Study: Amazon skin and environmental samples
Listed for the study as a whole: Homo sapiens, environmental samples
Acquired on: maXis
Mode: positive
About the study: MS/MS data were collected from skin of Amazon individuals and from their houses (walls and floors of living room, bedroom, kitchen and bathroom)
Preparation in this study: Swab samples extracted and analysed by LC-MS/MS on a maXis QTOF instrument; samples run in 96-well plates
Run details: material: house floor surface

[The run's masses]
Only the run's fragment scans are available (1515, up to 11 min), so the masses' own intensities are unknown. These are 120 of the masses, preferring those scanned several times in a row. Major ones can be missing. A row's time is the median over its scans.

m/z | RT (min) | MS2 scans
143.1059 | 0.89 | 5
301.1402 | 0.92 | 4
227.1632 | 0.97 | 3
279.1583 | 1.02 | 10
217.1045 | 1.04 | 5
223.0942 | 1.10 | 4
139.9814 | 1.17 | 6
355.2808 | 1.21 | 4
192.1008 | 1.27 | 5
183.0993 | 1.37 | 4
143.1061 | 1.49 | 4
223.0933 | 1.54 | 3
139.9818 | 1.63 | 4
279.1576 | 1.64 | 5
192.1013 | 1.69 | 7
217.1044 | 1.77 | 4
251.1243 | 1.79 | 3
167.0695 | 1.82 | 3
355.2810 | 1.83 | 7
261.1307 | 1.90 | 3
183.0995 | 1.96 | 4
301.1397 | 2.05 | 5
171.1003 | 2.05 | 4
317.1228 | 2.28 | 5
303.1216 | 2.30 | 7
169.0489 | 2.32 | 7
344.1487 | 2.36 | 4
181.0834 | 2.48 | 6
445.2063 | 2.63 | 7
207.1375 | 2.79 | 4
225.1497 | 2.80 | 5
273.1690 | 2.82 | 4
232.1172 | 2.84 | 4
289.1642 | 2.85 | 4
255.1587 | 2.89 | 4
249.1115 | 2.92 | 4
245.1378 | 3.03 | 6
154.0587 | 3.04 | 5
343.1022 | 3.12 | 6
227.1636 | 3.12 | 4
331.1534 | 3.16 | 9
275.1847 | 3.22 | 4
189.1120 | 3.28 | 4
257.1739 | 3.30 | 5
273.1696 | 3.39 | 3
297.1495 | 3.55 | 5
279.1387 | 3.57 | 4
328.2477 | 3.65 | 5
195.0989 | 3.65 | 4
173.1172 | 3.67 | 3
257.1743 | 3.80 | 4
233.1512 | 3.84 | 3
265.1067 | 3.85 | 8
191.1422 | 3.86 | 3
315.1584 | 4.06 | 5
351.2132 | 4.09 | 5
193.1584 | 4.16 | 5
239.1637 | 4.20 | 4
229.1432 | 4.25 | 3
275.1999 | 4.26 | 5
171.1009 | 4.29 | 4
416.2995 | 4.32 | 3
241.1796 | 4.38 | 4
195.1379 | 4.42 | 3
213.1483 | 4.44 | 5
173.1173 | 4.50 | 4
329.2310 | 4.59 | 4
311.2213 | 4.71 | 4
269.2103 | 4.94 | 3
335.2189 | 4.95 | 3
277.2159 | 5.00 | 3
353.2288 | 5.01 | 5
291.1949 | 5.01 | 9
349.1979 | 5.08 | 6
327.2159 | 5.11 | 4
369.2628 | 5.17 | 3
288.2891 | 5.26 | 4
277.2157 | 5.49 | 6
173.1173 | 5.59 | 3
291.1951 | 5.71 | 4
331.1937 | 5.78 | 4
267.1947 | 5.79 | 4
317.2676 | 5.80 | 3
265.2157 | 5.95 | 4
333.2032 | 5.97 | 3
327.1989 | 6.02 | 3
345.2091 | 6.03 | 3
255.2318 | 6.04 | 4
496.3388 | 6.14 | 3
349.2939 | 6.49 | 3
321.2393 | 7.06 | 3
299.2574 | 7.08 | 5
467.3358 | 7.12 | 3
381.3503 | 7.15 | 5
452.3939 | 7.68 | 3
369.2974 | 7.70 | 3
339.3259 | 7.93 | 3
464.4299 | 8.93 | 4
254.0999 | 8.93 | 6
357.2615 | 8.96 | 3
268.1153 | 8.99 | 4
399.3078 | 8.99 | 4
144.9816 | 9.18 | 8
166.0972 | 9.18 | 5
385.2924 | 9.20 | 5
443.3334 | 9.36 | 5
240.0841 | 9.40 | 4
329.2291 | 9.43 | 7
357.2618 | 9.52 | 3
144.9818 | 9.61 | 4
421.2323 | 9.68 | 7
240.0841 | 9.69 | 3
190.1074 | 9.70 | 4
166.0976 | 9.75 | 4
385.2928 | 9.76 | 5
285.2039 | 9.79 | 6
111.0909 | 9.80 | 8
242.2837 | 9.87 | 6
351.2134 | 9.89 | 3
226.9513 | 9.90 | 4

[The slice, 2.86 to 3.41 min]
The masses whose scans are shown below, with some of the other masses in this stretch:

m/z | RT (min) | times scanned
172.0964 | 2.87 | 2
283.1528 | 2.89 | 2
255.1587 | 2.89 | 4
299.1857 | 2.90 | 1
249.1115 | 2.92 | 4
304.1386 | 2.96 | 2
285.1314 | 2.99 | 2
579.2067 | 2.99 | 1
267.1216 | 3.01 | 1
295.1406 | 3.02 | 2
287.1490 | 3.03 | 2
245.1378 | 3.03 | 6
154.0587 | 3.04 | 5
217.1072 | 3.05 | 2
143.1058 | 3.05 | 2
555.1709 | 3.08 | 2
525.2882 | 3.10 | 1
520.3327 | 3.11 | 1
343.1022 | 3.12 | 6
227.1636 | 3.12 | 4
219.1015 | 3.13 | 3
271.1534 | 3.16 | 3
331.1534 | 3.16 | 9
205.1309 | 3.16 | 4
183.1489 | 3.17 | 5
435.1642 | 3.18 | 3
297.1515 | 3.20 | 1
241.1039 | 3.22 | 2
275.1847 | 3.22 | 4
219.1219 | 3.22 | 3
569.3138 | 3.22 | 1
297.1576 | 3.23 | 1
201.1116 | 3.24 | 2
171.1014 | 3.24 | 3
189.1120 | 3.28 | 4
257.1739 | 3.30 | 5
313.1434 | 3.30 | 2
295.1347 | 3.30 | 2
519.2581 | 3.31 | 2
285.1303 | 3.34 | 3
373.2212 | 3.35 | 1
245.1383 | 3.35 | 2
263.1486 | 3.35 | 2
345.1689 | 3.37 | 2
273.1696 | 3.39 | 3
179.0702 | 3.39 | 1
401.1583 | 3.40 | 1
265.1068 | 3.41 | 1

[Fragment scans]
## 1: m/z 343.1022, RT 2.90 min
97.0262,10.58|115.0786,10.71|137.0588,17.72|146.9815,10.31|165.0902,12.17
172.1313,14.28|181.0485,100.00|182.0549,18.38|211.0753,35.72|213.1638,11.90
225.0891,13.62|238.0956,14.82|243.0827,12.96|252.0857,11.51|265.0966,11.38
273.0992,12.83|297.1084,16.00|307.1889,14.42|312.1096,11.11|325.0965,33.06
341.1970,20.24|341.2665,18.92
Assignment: Tentative composition C15H19O9+. A better scan would help confirm this.

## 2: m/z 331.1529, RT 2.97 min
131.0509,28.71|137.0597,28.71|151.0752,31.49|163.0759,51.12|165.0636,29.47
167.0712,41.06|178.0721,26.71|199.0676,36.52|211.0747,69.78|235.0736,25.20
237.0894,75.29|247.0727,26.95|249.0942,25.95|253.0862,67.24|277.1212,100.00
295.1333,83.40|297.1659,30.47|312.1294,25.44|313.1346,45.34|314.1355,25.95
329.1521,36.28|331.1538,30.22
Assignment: Composition C19H23O5+; not identified further. A better scan would help confirm this.

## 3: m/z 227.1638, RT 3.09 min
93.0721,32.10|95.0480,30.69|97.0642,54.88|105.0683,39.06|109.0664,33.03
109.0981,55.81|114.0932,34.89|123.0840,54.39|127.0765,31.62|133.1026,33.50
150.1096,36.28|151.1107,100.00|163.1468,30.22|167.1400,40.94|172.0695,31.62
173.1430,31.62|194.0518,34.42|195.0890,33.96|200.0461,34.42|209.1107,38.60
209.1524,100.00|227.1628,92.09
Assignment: Tentative composition C13H23O3+. Much of the strong signal is not assigned to this ion.

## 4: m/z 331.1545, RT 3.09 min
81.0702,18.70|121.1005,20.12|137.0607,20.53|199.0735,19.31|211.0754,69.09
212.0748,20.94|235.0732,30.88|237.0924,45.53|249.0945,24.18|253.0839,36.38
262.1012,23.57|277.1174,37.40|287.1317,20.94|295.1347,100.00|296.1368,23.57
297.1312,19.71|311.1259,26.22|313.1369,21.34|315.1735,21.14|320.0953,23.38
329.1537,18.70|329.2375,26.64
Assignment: C19H23O5+; most likely C19H22O5 as [M+H]+. No structure assigned.

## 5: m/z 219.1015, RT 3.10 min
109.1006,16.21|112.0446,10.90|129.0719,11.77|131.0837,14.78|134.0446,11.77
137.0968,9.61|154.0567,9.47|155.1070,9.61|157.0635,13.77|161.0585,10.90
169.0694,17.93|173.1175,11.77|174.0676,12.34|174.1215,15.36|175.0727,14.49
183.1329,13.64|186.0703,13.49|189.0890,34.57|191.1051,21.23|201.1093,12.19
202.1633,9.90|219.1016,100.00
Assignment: Composition C13H15O3+; not identified further.

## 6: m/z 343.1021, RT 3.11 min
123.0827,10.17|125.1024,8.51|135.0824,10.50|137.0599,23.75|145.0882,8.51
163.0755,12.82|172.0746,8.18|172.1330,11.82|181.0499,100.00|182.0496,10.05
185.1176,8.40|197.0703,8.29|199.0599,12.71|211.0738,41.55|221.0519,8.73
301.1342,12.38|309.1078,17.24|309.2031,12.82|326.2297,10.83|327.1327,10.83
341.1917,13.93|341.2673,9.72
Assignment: Tentative composition C15H19O9+.

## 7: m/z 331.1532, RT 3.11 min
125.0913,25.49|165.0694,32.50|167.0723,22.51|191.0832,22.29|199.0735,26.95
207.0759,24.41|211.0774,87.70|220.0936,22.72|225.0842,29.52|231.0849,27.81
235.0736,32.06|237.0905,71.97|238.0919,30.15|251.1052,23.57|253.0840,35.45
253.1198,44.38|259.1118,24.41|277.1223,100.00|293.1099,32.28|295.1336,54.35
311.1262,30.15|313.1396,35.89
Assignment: Composition C19H23O5+; not identified further. A better scan would help confirm this.

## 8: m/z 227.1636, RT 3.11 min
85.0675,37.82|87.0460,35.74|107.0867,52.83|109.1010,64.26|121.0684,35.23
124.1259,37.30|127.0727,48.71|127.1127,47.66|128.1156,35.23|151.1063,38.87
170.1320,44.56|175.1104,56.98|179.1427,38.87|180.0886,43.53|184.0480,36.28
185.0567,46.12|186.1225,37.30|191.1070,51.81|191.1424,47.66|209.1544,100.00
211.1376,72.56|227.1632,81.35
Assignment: Tentative composition C13H23O3+. Much of the strong signal is not assigned to this ion.

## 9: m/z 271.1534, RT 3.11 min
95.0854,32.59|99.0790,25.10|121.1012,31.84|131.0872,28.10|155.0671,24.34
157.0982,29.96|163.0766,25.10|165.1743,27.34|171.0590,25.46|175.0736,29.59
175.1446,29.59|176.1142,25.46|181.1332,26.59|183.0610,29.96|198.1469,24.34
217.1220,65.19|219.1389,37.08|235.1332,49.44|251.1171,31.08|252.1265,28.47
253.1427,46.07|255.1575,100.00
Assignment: Tentative composition C14H23O5+. Much of the strong signal is not assigned to this ion.

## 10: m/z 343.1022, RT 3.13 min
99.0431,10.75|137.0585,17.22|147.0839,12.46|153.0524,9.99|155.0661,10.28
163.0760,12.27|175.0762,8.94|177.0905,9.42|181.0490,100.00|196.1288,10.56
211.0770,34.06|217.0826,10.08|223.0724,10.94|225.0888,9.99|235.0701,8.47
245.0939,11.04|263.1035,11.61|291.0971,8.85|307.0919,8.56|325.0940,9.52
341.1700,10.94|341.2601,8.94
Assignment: Tentative composition C15H19O9+.

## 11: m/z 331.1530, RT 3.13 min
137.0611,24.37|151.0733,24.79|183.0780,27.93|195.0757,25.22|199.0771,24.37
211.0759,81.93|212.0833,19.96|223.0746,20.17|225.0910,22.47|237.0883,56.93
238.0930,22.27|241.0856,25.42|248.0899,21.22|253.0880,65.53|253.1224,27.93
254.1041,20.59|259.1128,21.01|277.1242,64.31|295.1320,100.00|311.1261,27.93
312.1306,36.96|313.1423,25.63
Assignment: Tentative composition C19H23O5+.

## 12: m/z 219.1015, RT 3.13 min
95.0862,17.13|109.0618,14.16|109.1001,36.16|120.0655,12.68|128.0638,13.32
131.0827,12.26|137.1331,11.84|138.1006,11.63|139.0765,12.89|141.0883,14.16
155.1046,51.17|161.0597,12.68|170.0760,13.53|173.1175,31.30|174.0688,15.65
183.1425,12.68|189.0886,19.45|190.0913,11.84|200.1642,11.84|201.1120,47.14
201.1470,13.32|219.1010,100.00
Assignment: Tentative composition C13H15O3+. Much of the strong signal is not assigned to this ion.

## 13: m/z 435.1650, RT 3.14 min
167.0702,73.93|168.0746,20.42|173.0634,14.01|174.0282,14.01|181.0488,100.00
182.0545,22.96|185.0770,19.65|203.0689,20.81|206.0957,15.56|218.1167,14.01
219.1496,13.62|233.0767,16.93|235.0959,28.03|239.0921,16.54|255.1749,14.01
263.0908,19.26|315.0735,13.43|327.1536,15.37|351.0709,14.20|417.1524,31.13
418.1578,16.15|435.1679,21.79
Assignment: C22H27O9+; most likely C22H26O9 as [M+H]+. No structure assigned.

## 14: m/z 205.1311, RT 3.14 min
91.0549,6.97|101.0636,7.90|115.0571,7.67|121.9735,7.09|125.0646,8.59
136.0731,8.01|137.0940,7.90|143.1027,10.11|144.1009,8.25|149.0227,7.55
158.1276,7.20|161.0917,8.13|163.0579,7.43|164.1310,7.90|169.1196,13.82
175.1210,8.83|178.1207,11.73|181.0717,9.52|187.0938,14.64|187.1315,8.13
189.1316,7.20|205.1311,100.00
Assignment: Tentative composition C10H18N2NaO+. This ion alone may not settle the call.

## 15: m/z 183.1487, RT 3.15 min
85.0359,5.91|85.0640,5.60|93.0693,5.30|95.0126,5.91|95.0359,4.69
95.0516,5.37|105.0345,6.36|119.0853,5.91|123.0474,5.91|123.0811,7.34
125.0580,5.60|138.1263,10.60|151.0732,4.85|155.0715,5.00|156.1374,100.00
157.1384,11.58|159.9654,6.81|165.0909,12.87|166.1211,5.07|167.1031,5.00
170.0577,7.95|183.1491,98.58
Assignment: C10H19N2O+; most likely C10H18N2O as [M+H]+. No structure assigned.
Peaks:
  85.0640: C5H9O+ (loss of C5H10N2)
  93.0693: C7H9+ (loss of C3H10N2O)
  119.0853: C9H11+
  123.0811: C8H11O+ (loss of C2H8N2)
  156.1374: C9H18NO+ (loss of HCN)
  183.1491: precursor

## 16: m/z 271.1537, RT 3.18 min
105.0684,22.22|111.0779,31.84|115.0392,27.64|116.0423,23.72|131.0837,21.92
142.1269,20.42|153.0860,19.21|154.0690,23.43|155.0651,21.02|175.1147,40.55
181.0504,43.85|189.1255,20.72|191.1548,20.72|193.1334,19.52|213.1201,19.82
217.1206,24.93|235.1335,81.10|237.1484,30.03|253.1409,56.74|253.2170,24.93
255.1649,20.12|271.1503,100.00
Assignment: Precursor loses 2 H2O to 235.1335, 3 H2O to 217.1206. By mass alone: 115.0392 C5H7O3+. Formula: undetermined. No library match.

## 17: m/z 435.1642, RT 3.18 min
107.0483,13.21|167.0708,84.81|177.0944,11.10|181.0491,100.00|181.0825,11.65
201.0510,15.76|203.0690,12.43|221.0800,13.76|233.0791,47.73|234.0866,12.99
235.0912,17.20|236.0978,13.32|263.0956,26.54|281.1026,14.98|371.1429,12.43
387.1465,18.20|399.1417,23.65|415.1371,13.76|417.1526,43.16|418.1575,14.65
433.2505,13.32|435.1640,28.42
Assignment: [M+H]+ of C22H26O9; best candidate, uncertain: Ciwujiatone, COc1cc(C(=O)C2COC(c3cc(OC)c(O)c(OC)c3)C2CO)cc(OC)c1O. Class: Furanoid lignans.
Ranked candidates for C22H26O9 [M+H]+:
  Ciwujiatone, COc1cc(C(=O)C2COC(c3cc(OC)c(O)c(OC)c3)C2CO)cc(OC)c1O: 0.55
  not listed: 0.45
Peaks:
  107.0483: C7H7O+
  167.0708: C9H11O3+
  181.0491: C9H9O4+
  203.0690: C12H11O3+
  221.0800: C12H13O4+
  281.1026: C14H17O6+ (loss of C8H10O3)
  399.1417: C22H23O7+ (loss of 2 H2O)
  417.1526: C22H25O8+ (loss of H2O)
  435.1640: precursor

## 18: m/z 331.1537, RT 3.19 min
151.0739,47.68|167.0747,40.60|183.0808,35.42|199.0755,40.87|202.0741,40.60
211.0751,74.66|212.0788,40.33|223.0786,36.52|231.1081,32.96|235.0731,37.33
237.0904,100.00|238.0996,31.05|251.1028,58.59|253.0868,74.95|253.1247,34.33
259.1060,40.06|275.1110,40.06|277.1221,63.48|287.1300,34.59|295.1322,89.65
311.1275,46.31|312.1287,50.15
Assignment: C19H23O5+; most likely C19H22O5 as [M+H]+. No structure assigned.

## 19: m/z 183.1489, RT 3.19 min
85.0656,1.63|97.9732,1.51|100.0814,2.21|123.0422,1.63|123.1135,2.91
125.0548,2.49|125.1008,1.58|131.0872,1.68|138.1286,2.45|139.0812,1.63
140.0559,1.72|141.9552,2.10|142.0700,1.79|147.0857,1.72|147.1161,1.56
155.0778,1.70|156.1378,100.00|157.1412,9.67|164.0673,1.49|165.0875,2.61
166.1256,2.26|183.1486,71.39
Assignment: Composition C10H19N2O+; not identified further. A better scan would help confirm this.
Peaks:
  156.1378: C9H18NO+ (loss of HCN)
  183.1486: precursor

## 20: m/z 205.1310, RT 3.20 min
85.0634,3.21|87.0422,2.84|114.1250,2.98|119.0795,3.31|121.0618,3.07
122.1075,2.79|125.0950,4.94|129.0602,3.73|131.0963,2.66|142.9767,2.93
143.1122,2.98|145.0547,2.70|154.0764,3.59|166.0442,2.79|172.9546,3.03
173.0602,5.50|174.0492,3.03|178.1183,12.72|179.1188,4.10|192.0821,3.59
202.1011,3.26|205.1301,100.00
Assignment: Tentative composition C10H18N2NaO+. This ion alone may not settle the call.

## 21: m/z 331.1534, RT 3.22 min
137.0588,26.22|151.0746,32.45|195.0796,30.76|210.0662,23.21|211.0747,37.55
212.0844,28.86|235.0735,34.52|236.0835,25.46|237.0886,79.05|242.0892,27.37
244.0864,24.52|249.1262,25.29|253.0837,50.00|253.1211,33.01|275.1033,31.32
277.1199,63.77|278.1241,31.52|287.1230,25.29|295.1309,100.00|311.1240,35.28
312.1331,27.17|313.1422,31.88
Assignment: Composition C19H23O5+; not identified further. A better scan would help confirm this.

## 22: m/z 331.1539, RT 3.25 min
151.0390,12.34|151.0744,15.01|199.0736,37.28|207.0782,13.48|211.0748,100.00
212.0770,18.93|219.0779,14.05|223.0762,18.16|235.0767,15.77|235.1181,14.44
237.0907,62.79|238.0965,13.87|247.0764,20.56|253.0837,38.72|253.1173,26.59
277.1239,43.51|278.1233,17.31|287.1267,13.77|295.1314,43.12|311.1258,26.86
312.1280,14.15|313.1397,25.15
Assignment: C19H23O5+; most likely C19H22O5 as [M+H]+. No structure assigned.
Ranked candidates for C19H22O5 [M+H]+:
  Oc1ccc2cc1-c1cc(ccc1O)CC(O)C(O)CCC(O)C2: 0.24
  Oc1ccc2cc1-c1cc(ccc1O)CC(O)C(O)CC(O)CC2: 0.09
  not listed: 0.67
Peaks:
  151.0390: C8H7O3+ (loss of C11H16O2)
  151.0744: C9H11O2+ (loss of C10H12O3)
  211.0748: C14H11O2+ (loss of C5H12O3)
  235.0767: C16H11O2+
  237.0907: C16H13O2+
  247.0764: C17H11O2+
  277.1239: C19H17O2+ (loss of 3 H2O)
  287.1267: C17H19O4+ (loss of C2H4O)
  295.1314: C19H19O3+ (loss of 2 H2O)

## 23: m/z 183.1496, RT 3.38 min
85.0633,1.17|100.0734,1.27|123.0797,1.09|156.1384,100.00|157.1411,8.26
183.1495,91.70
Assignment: C10H19N2O+; most likely C10H18N2O as [M+H]+. No structure assigned.
Peaks:
  156.1384: C9H18NO+ (loss of HCN)
  183.1495: precursor

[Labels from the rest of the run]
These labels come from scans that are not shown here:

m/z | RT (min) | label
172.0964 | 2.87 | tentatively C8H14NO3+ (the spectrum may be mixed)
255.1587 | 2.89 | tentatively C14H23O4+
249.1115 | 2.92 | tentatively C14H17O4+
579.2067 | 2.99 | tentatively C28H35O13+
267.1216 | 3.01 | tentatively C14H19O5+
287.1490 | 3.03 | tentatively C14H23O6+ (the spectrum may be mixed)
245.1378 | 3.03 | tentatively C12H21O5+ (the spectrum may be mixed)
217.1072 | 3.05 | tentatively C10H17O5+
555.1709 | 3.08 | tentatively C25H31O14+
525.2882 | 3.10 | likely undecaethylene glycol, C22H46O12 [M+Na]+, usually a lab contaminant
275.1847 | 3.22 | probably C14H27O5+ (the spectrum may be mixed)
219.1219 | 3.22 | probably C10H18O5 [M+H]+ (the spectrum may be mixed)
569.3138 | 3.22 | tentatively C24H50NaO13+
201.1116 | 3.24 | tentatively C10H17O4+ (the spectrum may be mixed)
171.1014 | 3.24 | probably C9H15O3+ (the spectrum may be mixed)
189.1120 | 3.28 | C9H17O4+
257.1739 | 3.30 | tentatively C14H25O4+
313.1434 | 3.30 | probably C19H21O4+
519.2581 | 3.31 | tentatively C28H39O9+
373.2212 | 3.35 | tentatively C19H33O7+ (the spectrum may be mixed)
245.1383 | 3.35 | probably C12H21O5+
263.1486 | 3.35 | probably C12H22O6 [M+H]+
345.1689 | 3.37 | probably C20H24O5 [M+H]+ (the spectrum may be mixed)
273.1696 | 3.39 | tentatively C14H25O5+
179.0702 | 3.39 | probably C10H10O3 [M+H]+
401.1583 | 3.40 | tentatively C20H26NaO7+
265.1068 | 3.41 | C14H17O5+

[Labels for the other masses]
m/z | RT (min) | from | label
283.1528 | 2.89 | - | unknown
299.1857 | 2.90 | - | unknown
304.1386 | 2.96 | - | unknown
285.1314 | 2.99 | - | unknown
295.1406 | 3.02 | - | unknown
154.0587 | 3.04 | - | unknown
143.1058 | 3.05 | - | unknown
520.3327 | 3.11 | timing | probably [M+NH4]+ of the molecule that gives 525.2882 (likely undecaethylene glycol), usually a lab contaminant
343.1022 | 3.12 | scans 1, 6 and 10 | tentatively C15H19O9+
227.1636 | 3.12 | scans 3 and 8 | tentatively C13H23O3+ (the spectrum may be mixed)
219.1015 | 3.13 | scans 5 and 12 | probably C13H15O3+
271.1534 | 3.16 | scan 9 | tentatively C14H23O5+ (the spectrum may be mixed)
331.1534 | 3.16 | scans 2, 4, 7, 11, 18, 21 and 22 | probably C19H22O5 [M+H]+
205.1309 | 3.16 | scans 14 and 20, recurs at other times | tentatively C10H18N2NaO+ (perhaps background, or a peak's tail)
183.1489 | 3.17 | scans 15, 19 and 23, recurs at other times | probably C10H18N2O [M+H]+ (perhaps background, or a peak's tail)
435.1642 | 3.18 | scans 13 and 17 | tentatively Ciwujiatone, C22H26O9 [M+H]+
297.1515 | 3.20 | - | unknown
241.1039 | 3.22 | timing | probably [M+Na]+ of the molecule that gives 219.1219 (C10H18O5)
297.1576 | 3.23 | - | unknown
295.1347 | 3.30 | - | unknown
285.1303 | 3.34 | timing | probably [M+Na]+ of the molecule that gives 263.1486 (C12H22O6)

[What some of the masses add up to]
- At 3.10 min, 2 masses probably come from one molecule, likely undecaethylene glycol (C22H46O12), usually a lab contaminant: 525.2882 [M+Na]+ and 520.3327 [M+NH4]+.
- At 3.22 min, 2 masses probably come from one molecule, C10H18O5: 219.1219 [M+H]+ and 241.1039 [M+Na]+.
- At 3.35 min, 2 masses probably come from one molecule, C12H22O6: 263.1486 [M+H]+ and 285.1303 [M+Na]+.